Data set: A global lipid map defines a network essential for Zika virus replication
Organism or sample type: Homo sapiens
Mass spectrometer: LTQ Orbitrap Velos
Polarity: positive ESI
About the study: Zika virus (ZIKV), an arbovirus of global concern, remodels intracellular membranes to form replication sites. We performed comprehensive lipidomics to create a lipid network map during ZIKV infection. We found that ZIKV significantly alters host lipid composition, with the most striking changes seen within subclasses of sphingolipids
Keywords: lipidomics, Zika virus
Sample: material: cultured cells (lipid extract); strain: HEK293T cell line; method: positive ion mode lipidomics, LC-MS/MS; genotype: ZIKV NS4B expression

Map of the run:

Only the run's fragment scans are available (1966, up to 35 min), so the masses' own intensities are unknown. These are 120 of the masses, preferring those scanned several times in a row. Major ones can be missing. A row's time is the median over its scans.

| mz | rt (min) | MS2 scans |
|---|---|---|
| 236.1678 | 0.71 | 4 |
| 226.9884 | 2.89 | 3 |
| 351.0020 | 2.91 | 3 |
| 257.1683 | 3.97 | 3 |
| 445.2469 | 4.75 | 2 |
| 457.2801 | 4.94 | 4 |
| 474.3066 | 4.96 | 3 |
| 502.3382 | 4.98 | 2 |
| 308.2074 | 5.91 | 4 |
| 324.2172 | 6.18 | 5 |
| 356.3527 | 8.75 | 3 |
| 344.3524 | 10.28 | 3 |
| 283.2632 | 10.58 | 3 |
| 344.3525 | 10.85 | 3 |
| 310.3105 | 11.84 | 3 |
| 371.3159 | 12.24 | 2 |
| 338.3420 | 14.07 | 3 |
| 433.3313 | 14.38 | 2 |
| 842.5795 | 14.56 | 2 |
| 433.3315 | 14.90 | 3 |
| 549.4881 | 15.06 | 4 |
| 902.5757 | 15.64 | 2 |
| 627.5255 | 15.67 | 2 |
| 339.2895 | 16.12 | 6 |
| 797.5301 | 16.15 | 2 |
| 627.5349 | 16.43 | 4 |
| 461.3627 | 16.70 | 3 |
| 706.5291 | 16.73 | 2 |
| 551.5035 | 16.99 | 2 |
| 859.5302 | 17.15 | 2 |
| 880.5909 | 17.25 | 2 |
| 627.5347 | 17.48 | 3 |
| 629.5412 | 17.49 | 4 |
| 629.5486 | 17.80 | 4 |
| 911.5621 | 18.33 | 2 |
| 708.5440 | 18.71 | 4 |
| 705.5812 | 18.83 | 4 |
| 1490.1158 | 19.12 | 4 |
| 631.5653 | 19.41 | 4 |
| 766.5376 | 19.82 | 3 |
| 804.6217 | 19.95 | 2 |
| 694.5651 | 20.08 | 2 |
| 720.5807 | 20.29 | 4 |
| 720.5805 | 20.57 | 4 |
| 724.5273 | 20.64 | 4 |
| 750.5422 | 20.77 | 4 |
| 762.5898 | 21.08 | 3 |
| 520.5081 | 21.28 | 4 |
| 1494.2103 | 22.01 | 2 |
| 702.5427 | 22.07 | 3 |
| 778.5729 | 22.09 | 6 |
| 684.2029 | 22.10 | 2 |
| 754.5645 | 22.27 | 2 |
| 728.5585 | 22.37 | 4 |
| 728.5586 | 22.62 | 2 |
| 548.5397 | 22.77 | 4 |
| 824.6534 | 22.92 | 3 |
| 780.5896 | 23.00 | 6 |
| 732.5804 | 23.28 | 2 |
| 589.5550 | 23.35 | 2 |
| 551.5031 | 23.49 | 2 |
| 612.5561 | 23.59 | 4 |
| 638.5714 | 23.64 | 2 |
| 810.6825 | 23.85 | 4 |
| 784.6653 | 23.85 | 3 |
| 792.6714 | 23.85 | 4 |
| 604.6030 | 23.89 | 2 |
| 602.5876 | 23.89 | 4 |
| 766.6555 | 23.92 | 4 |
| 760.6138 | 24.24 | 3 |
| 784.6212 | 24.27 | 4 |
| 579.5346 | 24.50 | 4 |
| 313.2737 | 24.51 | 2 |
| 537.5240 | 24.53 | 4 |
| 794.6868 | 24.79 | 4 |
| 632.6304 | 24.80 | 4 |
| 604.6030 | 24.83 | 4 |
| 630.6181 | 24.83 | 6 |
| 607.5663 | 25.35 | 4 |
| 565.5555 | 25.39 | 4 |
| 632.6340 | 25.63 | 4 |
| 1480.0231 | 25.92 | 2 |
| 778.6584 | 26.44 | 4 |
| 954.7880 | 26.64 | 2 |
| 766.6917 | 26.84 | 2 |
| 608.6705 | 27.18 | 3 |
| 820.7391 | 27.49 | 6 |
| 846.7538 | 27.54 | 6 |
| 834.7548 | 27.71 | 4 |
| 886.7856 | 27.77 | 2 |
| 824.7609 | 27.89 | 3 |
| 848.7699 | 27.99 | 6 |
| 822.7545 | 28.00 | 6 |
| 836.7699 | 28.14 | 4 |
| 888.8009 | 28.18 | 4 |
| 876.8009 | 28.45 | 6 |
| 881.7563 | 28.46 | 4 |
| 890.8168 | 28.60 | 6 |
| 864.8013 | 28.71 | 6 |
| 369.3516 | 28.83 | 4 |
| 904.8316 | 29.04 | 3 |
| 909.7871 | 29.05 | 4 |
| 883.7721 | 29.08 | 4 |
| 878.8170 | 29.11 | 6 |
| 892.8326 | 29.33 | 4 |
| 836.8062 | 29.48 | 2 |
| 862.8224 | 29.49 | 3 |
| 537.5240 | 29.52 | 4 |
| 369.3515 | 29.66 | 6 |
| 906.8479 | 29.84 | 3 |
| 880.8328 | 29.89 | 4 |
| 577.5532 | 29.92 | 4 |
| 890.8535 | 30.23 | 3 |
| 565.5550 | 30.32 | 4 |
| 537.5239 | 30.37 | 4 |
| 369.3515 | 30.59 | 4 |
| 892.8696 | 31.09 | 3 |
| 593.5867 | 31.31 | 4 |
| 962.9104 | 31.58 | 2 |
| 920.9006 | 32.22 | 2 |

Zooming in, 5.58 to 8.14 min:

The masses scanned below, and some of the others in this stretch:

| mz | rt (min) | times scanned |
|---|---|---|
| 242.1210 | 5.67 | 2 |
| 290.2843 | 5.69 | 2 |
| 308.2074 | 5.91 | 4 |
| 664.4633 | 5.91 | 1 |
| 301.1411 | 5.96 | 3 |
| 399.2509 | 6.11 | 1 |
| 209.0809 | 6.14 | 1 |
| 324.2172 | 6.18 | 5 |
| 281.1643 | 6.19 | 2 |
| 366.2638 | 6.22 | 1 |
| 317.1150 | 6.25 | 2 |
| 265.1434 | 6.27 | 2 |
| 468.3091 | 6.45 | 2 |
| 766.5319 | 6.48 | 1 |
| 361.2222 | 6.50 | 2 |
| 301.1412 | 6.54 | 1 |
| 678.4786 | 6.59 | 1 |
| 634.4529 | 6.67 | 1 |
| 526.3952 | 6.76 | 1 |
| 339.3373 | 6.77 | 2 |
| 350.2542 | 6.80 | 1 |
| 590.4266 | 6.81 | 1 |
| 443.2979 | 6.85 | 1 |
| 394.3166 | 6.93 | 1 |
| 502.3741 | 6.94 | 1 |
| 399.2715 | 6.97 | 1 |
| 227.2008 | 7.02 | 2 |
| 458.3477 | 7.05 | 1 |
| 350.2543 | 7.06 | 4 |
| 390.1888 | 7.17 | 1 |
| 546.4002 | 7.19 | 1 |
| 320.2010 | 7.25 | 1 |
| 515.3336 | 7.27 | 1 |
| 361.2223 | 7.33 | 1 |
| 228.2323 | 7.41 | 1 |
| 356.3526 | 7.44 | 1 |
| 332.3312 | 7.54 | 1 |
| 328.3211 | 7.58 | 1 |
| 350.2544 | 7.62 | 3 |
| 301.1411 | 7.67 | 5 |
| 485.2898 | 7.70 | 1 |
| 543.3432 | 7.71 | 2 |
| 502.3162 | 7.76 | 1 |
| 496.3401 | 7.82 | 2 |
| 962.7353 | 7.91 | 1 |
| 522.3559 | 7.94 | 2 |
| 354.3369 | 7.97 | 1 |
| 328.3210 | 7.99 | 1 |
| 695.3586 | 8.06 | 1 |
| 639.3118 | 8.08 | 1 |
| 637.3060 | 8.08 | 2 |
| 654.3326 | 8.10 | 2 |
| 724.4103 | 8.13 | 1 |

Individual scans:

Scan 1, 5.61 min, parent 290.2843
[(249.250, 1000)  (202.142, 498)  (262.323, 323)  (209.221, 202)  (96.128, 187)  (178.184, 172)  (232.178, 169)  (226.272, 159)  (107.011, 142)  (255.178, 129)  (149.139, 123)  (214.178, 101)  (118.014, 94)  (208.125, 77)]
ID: Best ion formula, uncertain: C20H36N+. Some main peaks are unassigned, so the spectrum may be mixed.

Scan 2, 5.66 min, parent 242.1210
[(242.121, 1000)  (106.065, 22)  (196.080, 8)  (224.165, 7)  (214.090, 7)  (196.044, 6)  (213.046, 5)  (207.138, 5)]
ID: Best ion formula, uncertain: C12H20NO2S+. Confidence 0.50.
Peak assignments: 106.065: C7H8N+; 196.080: C10H14NOS+ loss of C2H6O; 214.090: C10H16NO2S+ loss of C2H4; 242.121: precursor

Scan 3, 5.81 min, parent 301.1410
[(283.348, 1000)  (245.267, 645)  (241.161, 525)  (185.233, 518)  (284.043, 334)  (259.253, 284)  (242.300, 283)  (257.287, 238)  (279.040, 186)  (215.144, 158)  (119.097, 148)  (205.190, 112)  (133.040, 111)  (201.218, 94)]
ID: The ion is C16H22NaO4+. This ion alone may not settle the call. Some main peaks are unassigned, so the spectrum may be mixed.

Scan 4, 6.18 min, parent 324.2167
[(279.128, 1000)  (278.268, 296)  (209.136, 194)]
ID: Best ion formula, uncertain: C18H30NO4+. Some main peaks are unassigned, so the spectrum may be mixed.

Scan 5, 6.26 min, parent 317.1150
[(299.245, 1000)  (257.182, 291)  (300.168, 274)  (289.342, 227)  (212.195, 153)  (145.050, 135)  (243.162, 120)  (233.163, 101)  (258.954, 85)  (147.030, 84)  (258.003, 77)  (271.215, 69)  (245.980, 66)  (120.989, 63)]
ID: Best ion formula, uncertain: C16H22KO4+. This ion alone may not settle the call. Some main peaks are unassigned, so the spectrum may be mixed.

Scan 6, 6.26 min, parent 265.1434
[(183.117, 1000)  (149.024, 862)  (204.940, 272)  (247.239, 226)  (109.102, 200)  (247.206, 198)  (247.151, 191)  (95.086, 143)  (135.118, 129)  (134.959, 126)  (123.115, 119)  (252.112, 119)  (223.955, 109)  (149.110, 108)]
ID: C15H21O4+; most likely C15H20O4 as [M+H]+. No structure assigned. Confidence 0.93.
Peak assignments: 95.086: C7H11+; 109.102: C8H13+; 135.118: C10H15+; 149.024: C8H5O3+; 183.117: C14H15+

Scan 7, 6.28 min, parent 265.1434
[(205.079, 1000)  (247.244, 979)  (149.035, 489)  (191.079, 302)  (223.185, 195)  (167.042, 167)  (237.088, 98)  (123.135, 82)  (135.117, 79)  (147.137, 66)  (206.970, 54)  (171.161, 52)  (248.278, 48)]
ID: Best ion formula, uncertain: C15H21O4+. Some main peaks are unassigned, so the spectrum may be mixed.

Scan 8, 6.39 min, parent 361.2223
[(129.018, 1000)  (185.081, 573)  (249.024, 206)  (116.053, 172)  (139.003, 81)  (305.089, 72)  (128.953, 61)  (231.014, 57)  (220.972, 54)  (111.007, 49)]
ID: [M+H]+ of C18H32O7, probably Tributyl citrate, CCCCOC(=O)CC(O)(CC(=O)OCCCC)C(=O)OCCCC. Confidence 0.88. Likely class: Carboxylic acids and derivatives.
Structure candidates for C18H32O7 [M+H]+, most likely first: Tributyl citrate, CCCCOC(=O)CC(O)(CC(=O)OCCCC)C(=O)OCCCC (0.88); other (0.12)
Peak assignments: 111.007: C5H3O3+; 129.018: C5H5O4+; 185.081: C9H13O4+

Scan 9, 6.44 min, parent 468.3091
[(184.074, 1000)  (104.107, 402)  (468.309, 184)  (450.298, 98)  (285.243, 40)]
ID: lysophosphatidylcholine; LPC 14:0; C22H46NO7P; [M+H]+.
Peak assignments: 104.107: C5H14NO+; 184.074: C5H15NO4P+; 285.243: C17H33O3+; 450.298: C22H45NO6P+ loss of H2O; 468.309: precursor

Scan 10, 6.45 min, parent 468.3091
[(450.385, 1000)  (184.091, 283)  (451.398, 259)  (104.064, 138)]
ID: The ion is C22H47NO7P+. A better scan would help confirm this. Some main peaks are unassigned, so the spectrum may be mixed.

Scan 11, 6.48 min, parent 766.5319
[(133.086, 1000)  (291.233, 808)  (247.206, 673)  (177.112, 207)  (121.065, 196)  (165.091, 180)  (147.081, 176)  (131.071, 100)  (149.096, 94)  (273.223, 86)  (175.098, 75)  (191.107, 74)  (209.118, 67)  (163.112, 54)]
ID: [M+NH4]+ of C39H72O13; a weak lead is CCCCCCCCCc1ccc(OCCOCCOCCOCCOCCOCCOCCOCCOCCOCCOCCOCCO)cc1 or something close to it. Confidence 0.53. Likely class: Phenol ethers.
Structure candidates for C39H72O13 [M+NH4]+, most likely first: CCCCCCCCCc1ccc(OCCOCCOCCOCCOCCOCCOCCOCCOCCOCCOCCOCCO)cc1 (0.36); CCC(C)CCC(CC)c1ccc(OCCOCCOCCOCCOCCOCCOCCOCCOCCOCCOCCOCCO)cc1 (0.04); CCCCCCC(C)(C)c1ccc(OCCOCCOCCOCCOCCOCCOCCOCCOCCOCCOCCOCCO)cc1 (0.03); other (0.57)
Peak assignments: 121.065: C8H9O+; 131.071: C6H11O3+; 133.086: C6H13O3+; 147.081: C10H11O+; 149.096: C10H13O+; 163.112: C11H15O+; 165.091: C10H13O2+; 175.098: C8H15O4+; 177.112: C8H17O4+; 191.107: C12H15O2+; 209.118: C12H17O3+; 247.206: C17H27O+; 291.233: C19H31O2+

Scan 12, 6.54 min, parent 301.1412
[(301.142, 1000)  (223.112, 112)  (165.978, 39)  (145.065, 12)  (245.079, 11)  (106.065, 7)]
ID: C16H22NaO4+; most likely C16H22O4 as [M+Na]+. No structure assigned. Confidence 0.72.
Structure candidates for C16H22O4 [M+Na]+, most likely first: Dibutyl phthalate, CCCCOC(=O)c1ccccc1C(=O)OCCCC (0.18); other (0.82)
Peak assignments: 145.065: C10H9O+; 223.112: C16H15O+; 245.079: C12H14NaO4+ loss of C4H8; 301.142: precursor

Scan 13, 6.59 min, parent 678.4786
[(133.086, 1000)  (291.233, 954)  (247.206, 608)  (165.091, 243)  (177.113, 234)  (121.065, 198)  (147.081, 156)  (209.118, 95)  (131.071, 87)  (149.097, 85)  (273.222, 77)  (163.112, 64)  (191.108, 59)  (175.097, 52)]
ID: [M+NH4]+ of C35H64O11; a weak lead is CCCCCCCCCc1ccc(OCCOCCOCCOCCOCCOCCOCCOCCOCCOCCO)cc1 or something close to it. Confidence 0.53. Likely class: Phenol ethers.
Structure candidates for C35H64O11 [M+NH4]+, most likely first: CCCCCCCCCc1ccc(OCCOCCOCCOCCOCCOCCOCCOCCOCCOCCO)cc1 (0.34); CC(C)CC(C)CC(C)c1ccc(OCCOCCOCCOCCOCCOCCOCCOCCOCCOCCO)cc1 (0.06); CCC(C)CCC(CC)c1ccc(OCCOCCOCCOCCOCCOCCOCCOCCOCCOCCO)cc1 (0.06); CCCCCCC(C)(C)c1ccc(OCCOCCOCCOCCOCCOCCOCCOCCOCCOCCO)cc1 (0.04); CC(C)CCCCCCc1ccc(OCCOCCOCCOCCOCCOCCOCCOCCOCCOCCO)cc1 (0.03); other (0.47)
Peak assignments: 121.065: C8H9O+; 131.071: C6H11O3+; 133.086: C6H13O3+; 147.081: C10H11O+; 149.097: C10H13O+; 163.112: C11H15O+; 165.091: C10H13O2+; 175.097: C8H15O4+; 177.113: C8H17O4+; 191.108: C12H15O2+; 209.118: C12H17O3+; 247.206: C17H27O+; 273.222: C19H29O+; 291.233: C19H31O2+

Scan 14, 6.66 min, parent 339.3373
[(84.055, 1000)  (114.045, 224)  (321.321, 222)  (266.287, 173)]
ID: The ion is C21H43N2O+. A better scan would help confirm this. Some main peaks are unassigned, so the spectrum may be mixed.

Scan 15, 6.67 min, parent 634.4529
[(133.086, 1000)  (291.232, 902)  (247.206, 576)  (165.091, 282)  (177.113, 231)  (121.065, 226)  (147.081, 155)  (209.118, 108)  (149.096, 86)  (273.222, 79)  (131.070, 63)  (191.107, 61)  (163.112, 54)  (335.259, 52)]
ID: [M+NH4]+ of C33H60O10; best candidate, uncertain: Nonoxynol-9, CCCCCCCCCc1ccc(OCCOCCOCCOCCOCCOCCOCCOCCOCCO)cc1. Confidence 0.52. Likely class: Phenol ethers.
Structure candidates for C33H60O10 [M+NH4]+, most likely first: Nonoxynol-9, CCCCCCCCCc1ccc(OCCOCCOCCOCCOCCOCCOCCOCCOCCO)cc1 (0.52); CCC(C)CCC(CC)c1ccc(OCCOCCOCCOCCOCCOCCOCCOCCOCCO)cc1 (0.07); CCC(C)CC(C)(CC)c1ccc(OCCOCCOCCOCCOCCOCCOCCOCCOCCO)cc1 (0.06); CCCCCCC(C)(C)c1ccc(OCCOCCOCCOCCOCCOCCOCCOCCOCCO)cc1 (0.05); other (0.30)
Peak assignments: 121.065: C8H9O+; 131.070: C6H11O3+; 133.086: C6H13O3+; 147.081: C10H11O+; 149.096: C10H13O+; 163.112: C11H15O+; 165.091: C10H13O2+; 177.113: C8H17O4+; 191.107: C12H15O2+; 209.118: C12H17O3+; 247.206: C17H27O+; 273.222: C19H29O+; 291.232: C19H31O2+; 335.259: C21H35O3+

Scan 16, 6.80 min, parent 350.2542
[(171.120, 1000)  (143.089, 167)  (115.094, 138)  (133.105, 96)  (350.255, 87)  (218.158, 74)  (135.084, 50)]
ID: Candidate ion formulas, none certain: C18H40NOS2+, score 0.18. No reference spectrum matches.

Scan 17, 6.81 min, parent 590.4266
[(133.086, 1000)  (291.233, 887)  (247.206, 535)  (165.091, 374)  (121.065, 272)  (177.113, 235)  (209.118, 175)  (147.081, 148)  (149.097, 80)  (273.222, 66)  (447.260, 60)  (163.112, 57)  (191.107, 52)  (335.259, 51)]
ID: [M+NH4]+ of C31H56O9; a weak lead is CCCCCCCCCc1ccc(OCCOCCOCCOCCOCCOCCOCCOCCO)cc1 or something close to it. Confidence 0.52. Likely class: Phenol ethers.
Structure candidates for C31H56O9 [M+NH4]+, most likely first: CCCCCCCCCc1ccc(OCCOCCOCCOCCOCCOCCOCCOCCO)cc1 (0.40); CCCCCCC(C)(C)c1ccc(OCCOCCOCCOCCOCCOCCOCCOCCO)cc1 (0.08); CCCCC(CCCC)c1ccc(OCCOCCOCCOCCOCCOCCOCCOCCO)cc1 (0.04); CCC(C)CCC(CC)c1ccc(OCCOCCOCCOCCOCCOCCOCCOCCO)cc1 (0.04); other (0.44)
Peak assignments: 121.065: C8H9O+; 147.081: C10H11O+; 149.097: C10H13O+; 163.112: C11H15O+; 165.091: C10H13O2+; 191.107: C12H15O2+; 209.118: C12H17O3+; 247.206: C17H27O+; 273.222: C19H29O+; 291.233: C19H31O2+; 447.260: C22H39O9+

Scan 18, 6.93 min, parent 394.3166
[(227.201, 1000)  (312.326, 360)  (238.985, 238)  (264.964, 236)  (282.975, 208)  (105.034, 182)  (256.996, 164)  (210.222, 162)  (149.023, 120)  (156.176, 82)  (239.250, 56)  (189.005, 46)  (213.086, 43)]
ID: Candidate ion formulas, none certain: C20H44NO6+, score 0.11. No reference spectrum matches.

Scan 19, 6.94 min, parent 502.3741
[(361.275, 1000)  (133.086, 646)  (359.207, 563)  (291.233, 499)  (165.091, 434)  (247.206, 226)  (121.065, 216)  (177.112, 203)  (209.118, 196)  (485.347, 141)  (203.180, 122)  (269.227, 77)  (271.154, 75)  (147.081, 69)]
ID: The ion is C27H52NO7+. Confidence 0.95.
Peak assignments: 121.065: C8H9O+; 147.081: C10H11O+; 165.091: C10H13O2+; 203.180: C15H23+; 209.118: C12H17O3+; 247.206: C17H27O+; 269.227: C20H29+; 271.154: C14H23O5+; 359.207: C18H31O7+; 485.347: C27H49O7+ loss of NH3

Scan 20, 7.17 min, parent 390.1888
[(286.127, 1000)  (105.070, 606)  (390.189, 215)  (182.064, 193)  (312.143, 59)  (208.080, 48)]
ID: Best ion formula, uncertain: C25H28NOS+. Confidence 0.61.
Peak assignments: 105.070: C8H9+; 182.064: C9H12NOS+; 208.080: C11H14NOS+; 286.127: C17H20NOS+; 312.143: C19H22NOS+ loss of C6H6; 390.189: precursor

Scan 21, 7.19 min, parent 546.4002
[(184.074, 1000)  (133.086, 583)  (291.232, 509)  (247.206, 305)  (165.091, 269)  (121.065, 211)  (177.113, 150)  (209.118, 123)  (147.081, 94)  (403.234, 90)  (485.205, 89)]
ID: By mass alone: 165.091 C10H13O2+, 133.086 C6H13O3+, 121.065 C8H9O+. Often a marker: 133.086 (polyethylene glycol unit); isomers are possible. Formula: undetermined. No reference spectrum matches.

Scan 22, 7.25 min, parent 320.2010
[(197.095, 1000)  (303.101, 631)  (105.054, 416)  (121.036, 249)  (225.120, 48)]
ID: The ion is C22H26NO+. A better scan would help confirm this. Some main peaks are unassigned, so the spectrum may be mixed.

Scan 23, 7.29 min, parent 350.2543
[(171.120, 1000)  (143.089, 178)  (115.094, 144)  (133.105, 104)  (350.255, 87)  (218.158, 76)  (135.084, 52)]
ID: Candidate ion formulas, none certain: C18H40NOS2+, score 0.20. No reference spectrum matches.

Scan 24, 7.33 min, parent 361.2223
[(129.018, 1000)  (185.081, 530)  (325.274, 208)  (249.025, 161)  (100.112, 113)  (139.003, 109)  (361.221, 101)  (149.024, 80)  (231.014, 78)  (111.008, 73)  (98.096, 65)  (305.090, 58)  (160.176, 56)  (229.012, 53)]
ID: [M+H]+ of C18H32O7, probably Tributyl citrate, CCCCOC(=O)CC(O)(CC(=O)OCCCC)C(=O)OCCCC. Confidence 0.87. Likely class: Carboxylic acids and derivatives.
Structure candidates for C18H32O7 [M+H]+, most likely first: Tributyl citrate, CCCCOC(=O)CC(O)(CC(=O)OCCCC)C(=O)OCCCC (0.87); other (0.13)
Peak assignments: 111.008: C5H3O3+; 129.018: C5H5O4+; 149.024: C8H5O3+; 185.081: C9H13O4+; 361.221: precursor

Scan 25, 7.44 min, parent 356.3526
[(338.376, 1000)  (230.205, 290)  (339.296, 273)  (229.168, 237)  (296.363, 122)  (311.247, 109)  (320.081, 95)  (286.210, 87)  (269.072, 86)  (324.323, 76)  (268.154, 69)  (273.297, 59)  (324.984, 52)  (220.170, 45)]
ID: Best ion formula, uncertain: C22H46NO2+.

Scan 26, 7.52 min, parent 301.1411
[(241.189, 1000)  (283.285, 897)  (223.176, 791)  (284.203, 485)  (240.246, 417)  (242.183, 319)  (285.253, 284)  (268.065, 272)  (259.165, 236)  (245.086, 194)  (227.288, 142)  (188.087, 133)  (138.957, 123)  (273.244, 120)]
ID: The ion is C16H22NaO4+. This ion alone may not settle the call. Some main peaks are unassigned, so the spectrum may be mixed.

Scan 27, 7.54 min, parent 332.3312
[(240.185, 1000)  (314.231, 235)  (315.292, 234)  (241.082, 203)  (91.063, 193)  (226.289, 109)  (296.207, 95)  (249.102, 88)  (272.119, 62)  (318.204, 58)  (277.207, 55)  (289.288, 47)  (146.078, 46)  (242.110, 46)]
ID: Best ion formula, uncertain: C23H42N+.

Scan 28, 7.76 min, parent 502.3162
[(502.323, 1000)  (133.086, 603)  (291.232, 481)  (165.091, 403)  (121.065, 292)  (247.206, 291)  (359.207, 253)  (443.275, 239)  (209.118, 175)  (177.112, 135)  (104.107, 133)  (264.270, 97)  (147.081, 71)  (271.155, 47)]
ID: Candidate ion formulas, none certain: C29H44NO6+, score 0.64. If C29H44NO6+: fragment formulas: 291.232 C19H31O2+, 271.155 C14H23O5+, 264.270 C18H34N+, 247.206 C17H27O+, 209.118 C12H17O3+, 165.091 C10H13O2+, 147.081 C10H11O+, 121.065 C8H9O+. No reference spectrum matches.

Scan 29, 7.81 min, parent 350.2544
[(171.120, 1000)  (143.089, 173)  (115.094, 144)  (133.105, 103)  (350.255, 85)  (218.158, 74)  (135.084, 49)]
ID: Candidate ion formulas, none certain: C18H40NOS2+, score 0.20. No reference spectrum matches.

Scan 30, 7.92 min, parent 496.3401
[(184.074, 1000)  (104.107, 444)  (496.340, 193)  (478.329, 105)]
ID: [M+H]+ of LPC 16:0, C24H50NO7P (rule-based lipid annotation).
Peak assignments: 104.107: C5H14NO+; 184.074: C5H15NO4P+; 478.329: C24H49NO6P+ loss of H2O; 496.340: precursor

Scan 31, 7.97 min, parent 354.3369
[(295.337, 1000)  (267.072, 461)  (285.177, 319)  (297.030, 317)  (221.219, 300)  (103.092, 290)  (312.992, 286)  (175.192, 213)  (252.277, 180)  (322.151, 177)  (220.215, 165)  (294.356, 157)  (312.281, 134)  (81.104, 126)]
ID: Best ion formula, uncertain: C22H44NO2+.

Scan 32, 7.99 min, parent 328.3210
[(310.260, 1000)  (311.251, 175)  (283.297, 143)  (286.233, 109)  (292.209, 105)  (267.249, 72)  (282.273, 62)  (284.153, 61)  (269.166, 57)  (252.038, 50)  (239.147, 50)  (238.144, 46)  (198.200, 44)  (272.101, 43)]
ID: Best ion formula, uncertain: C20H42NO2+.

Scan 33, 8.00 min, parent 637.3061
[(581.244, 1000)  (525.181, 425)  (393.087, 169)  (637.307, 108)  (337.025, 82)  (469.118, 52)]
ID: Best ion formula, uncertain: C33H51O8P2+. This ion alone may not settle the call. Confidence 0.72.
Peak assignments: 337.025: C11H15O8P2+; 393.087: C15H23O8P2+; 469.118: C21H27O8P2+; 525.181: C25H35O8P2+; 581.244: C29H43O8P2+ loss of C4H8; 637.307: precursor

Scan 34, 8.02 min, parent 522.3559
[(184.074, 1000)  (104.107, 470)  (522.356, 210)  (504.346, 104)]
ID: Fragments are those of a lysophosphatidylcholine. Mass fits LPC 18:1, C26H52NO7P, as [M+H]+.
Peak assignments: 104.107: C5H14NO+; 184.074: C5H15NO4P+; 504.346: C26H51NO6P+ loss of H2O; 522.356: precursor

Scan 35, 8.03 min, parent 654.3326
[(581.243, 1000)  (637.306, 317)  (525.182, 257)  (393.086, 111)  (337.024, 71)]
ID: Best ion formula, uncertain: C33H54NO8P2+. Confidence 0.58.
Structure candidates for C33H50O8P2 [M+NH4]+, most likely first: CC(C)(C)c1ccc(OP2(=O)OCC3(CO2)COP(=O)(Oc2ccc(C(C)(C)C)cc2C(C)(C)C)OC3)c(C(C)(C)C)c1 (0.33); other (0.67)
Peak assignments: 337.024: C11H15O8P2+; 393.086: C15H23O8P2+; 525.182: C25H35O8P2+; 581.243: C29H43O8P2+ loss of C4H11N; 637.306: C33H51O8P2+ loss of NH3

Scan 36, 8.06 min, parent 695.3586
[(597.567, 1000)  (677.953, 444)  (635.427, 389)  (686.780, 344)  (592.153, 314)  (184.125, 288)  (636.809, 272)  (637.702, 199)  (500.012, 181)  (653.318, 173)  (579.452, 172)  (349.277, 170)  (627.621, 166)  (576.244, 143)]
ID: Best ion formula, uncertain: C35H57N2O8P2+. This ion alone may not settle the call. Some main peaks are unassigned, so the spectrum may be mixed.

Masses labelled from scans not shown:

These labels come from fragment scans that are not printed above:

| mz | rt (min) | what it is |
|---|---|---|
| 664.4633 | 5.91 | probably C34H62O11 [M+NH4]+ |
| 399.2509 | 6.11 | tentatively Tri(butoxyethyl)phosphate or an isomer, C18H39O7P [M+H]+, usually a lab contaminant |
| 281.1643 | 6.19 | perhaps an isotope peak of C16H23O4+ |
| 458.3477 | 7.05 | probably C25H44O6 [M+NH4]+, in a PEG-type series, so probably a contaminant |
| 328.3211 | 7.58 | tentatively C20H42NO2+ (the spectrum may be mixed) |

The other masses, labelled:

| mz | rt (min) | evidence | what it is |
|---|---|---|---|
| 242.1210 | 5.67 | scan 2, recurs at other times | tentatively C12H20NO2S+ (perhaps background, or a peak's tail) |
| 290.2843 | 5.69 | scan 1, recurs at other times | tentatively C20H36N+ (the spectrum may be mixed) (perhaps background, or a peak's tail) |
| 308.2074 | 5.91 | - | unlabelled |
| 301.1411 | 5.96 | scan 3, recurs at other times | probably C16H22NaO4+ (the spectrum may be mixed) (perhaps background, or a peak's tail) |
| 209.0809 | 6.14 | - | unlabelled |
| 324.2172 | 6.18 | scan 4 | tentatively C18H30NO4+ (the spectrum may be mixed) |
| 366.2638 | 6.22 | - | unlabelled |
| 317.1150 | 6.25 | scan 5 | tentatively C16H22KO4+ (the spectrum may be mixed) |
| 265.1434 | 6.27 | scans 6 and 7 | probably C15H20O4 [M+H]+ |
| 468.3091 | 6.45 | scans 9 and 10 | LPC 14:0, C22H46NO7P [M+H]+ |
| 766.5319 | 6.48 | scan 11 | tentatively CCCCCCCCCc1ccc(OCCOCCOCCOCCOCCOCCOCCOCCOCCOCCOCCOCCO)cc1 or an isomer, C39H72O13 [M+NH4]+, usually a lab contaminant |
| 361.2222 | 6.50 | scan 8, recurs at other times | likely Tributyl citrate, C18H32O7 [M+H]+, usually a lab contaminant (perhaps background, or a peak's tail) |
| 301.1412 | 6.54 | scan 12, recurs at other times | probably C16H22O4 [M+Na]+ (perhaps background, or a peak's tail) |
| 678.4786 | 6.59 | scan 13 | tentatively CCCCCCCCCc1ccc(OCCOCCOCCOCCOCCOCCOCCOCCOCCOCCO)cc1 or an isomer, C35H64O11 [M+NH4]+, usually a lab contaminant |
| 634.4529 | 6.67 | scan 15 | tentatively Nonoxynol-9, C33H60O10 [M+NH4]+, usually a lab contaminant |
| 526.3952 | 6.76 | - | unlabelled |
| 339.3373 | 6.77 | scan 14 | probably C21H43N2O+ (the spectrum may be mixed) |
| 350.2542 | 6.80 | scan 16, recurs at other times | unlabelled (perhaps background, or a peak's tail) |
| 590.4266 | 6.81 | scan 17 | tentatively CCCCCCCCCc1ccc(OCCOCCOCCOCCOCCOCCOCCOCCO)cc1 or an isomer, C31H56O9 [M+NH4]+, usually a lab contaminant |
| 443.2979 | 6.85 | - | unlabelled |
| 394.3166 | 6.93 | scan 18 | unlabelled |
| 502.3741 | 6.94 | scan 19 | C27H52NO7+, in a PEG-type series, so probably a contaminant |
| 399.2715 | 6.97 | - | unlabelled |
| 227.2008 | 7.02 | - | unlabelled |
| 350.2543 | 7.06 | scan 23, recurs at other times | unlabelled (perhaps background, or a peak's tail) |
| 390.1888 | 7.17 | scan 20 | tentatively C25H28NOS+ |
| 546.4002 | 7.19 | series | probably a PEG-type polymer or detergent, in a series 44.026 Da apart in neutral mass |
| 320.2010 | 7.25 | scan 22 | probably C22H26NO+ (the spectrum may be mixed) |
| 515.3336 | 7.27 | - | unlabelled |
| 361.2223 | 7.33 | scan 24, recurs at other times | likely Tributyl citrate, C18H32O7 [M+H]+, usually a lab contaminant (perhaps background, or a peak's tail) |
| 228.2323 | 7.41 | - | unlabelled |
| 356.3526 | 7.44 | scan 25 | tentatively C22H46NO2+ |
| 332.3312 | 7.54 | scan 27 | tentatively C23H42N+ |
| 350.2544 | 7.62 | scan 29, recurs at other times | unlabelled (perhaps background, or a peak's tail) |
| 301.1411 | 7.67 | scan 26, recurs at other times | probably C16H22NaO4+ (the spectrum may be mixed) (perhaps background, or a peak's tail) |
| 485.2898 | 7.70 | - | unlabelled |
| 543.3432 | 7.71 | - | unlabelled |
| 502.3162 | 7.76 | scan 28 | unlabelled |
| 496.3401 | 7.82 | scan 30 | LPC 16:0, C24H50NO7P [M+H]+ |
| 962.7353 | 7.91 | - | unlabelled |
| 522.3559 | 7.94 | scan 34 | LPC 18:1, C26H52NO7P [M+H]+ |
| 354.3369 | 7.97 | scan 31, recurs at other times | tentatively C22H44NO2+ (perhaps background, or a peak's tail) |
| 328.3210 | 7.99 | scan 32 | tentatively C20H42NO2+ |
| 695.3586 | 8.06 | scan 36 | tentatively C35H57N2O8P2+ (the spectrum may be mixed) |
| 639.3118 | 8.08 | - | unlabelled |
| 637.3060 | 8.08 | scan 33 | tentatively C33H51O8P2+ |
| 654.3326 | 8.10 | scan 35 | tentatively C33H54NO8P2+ |
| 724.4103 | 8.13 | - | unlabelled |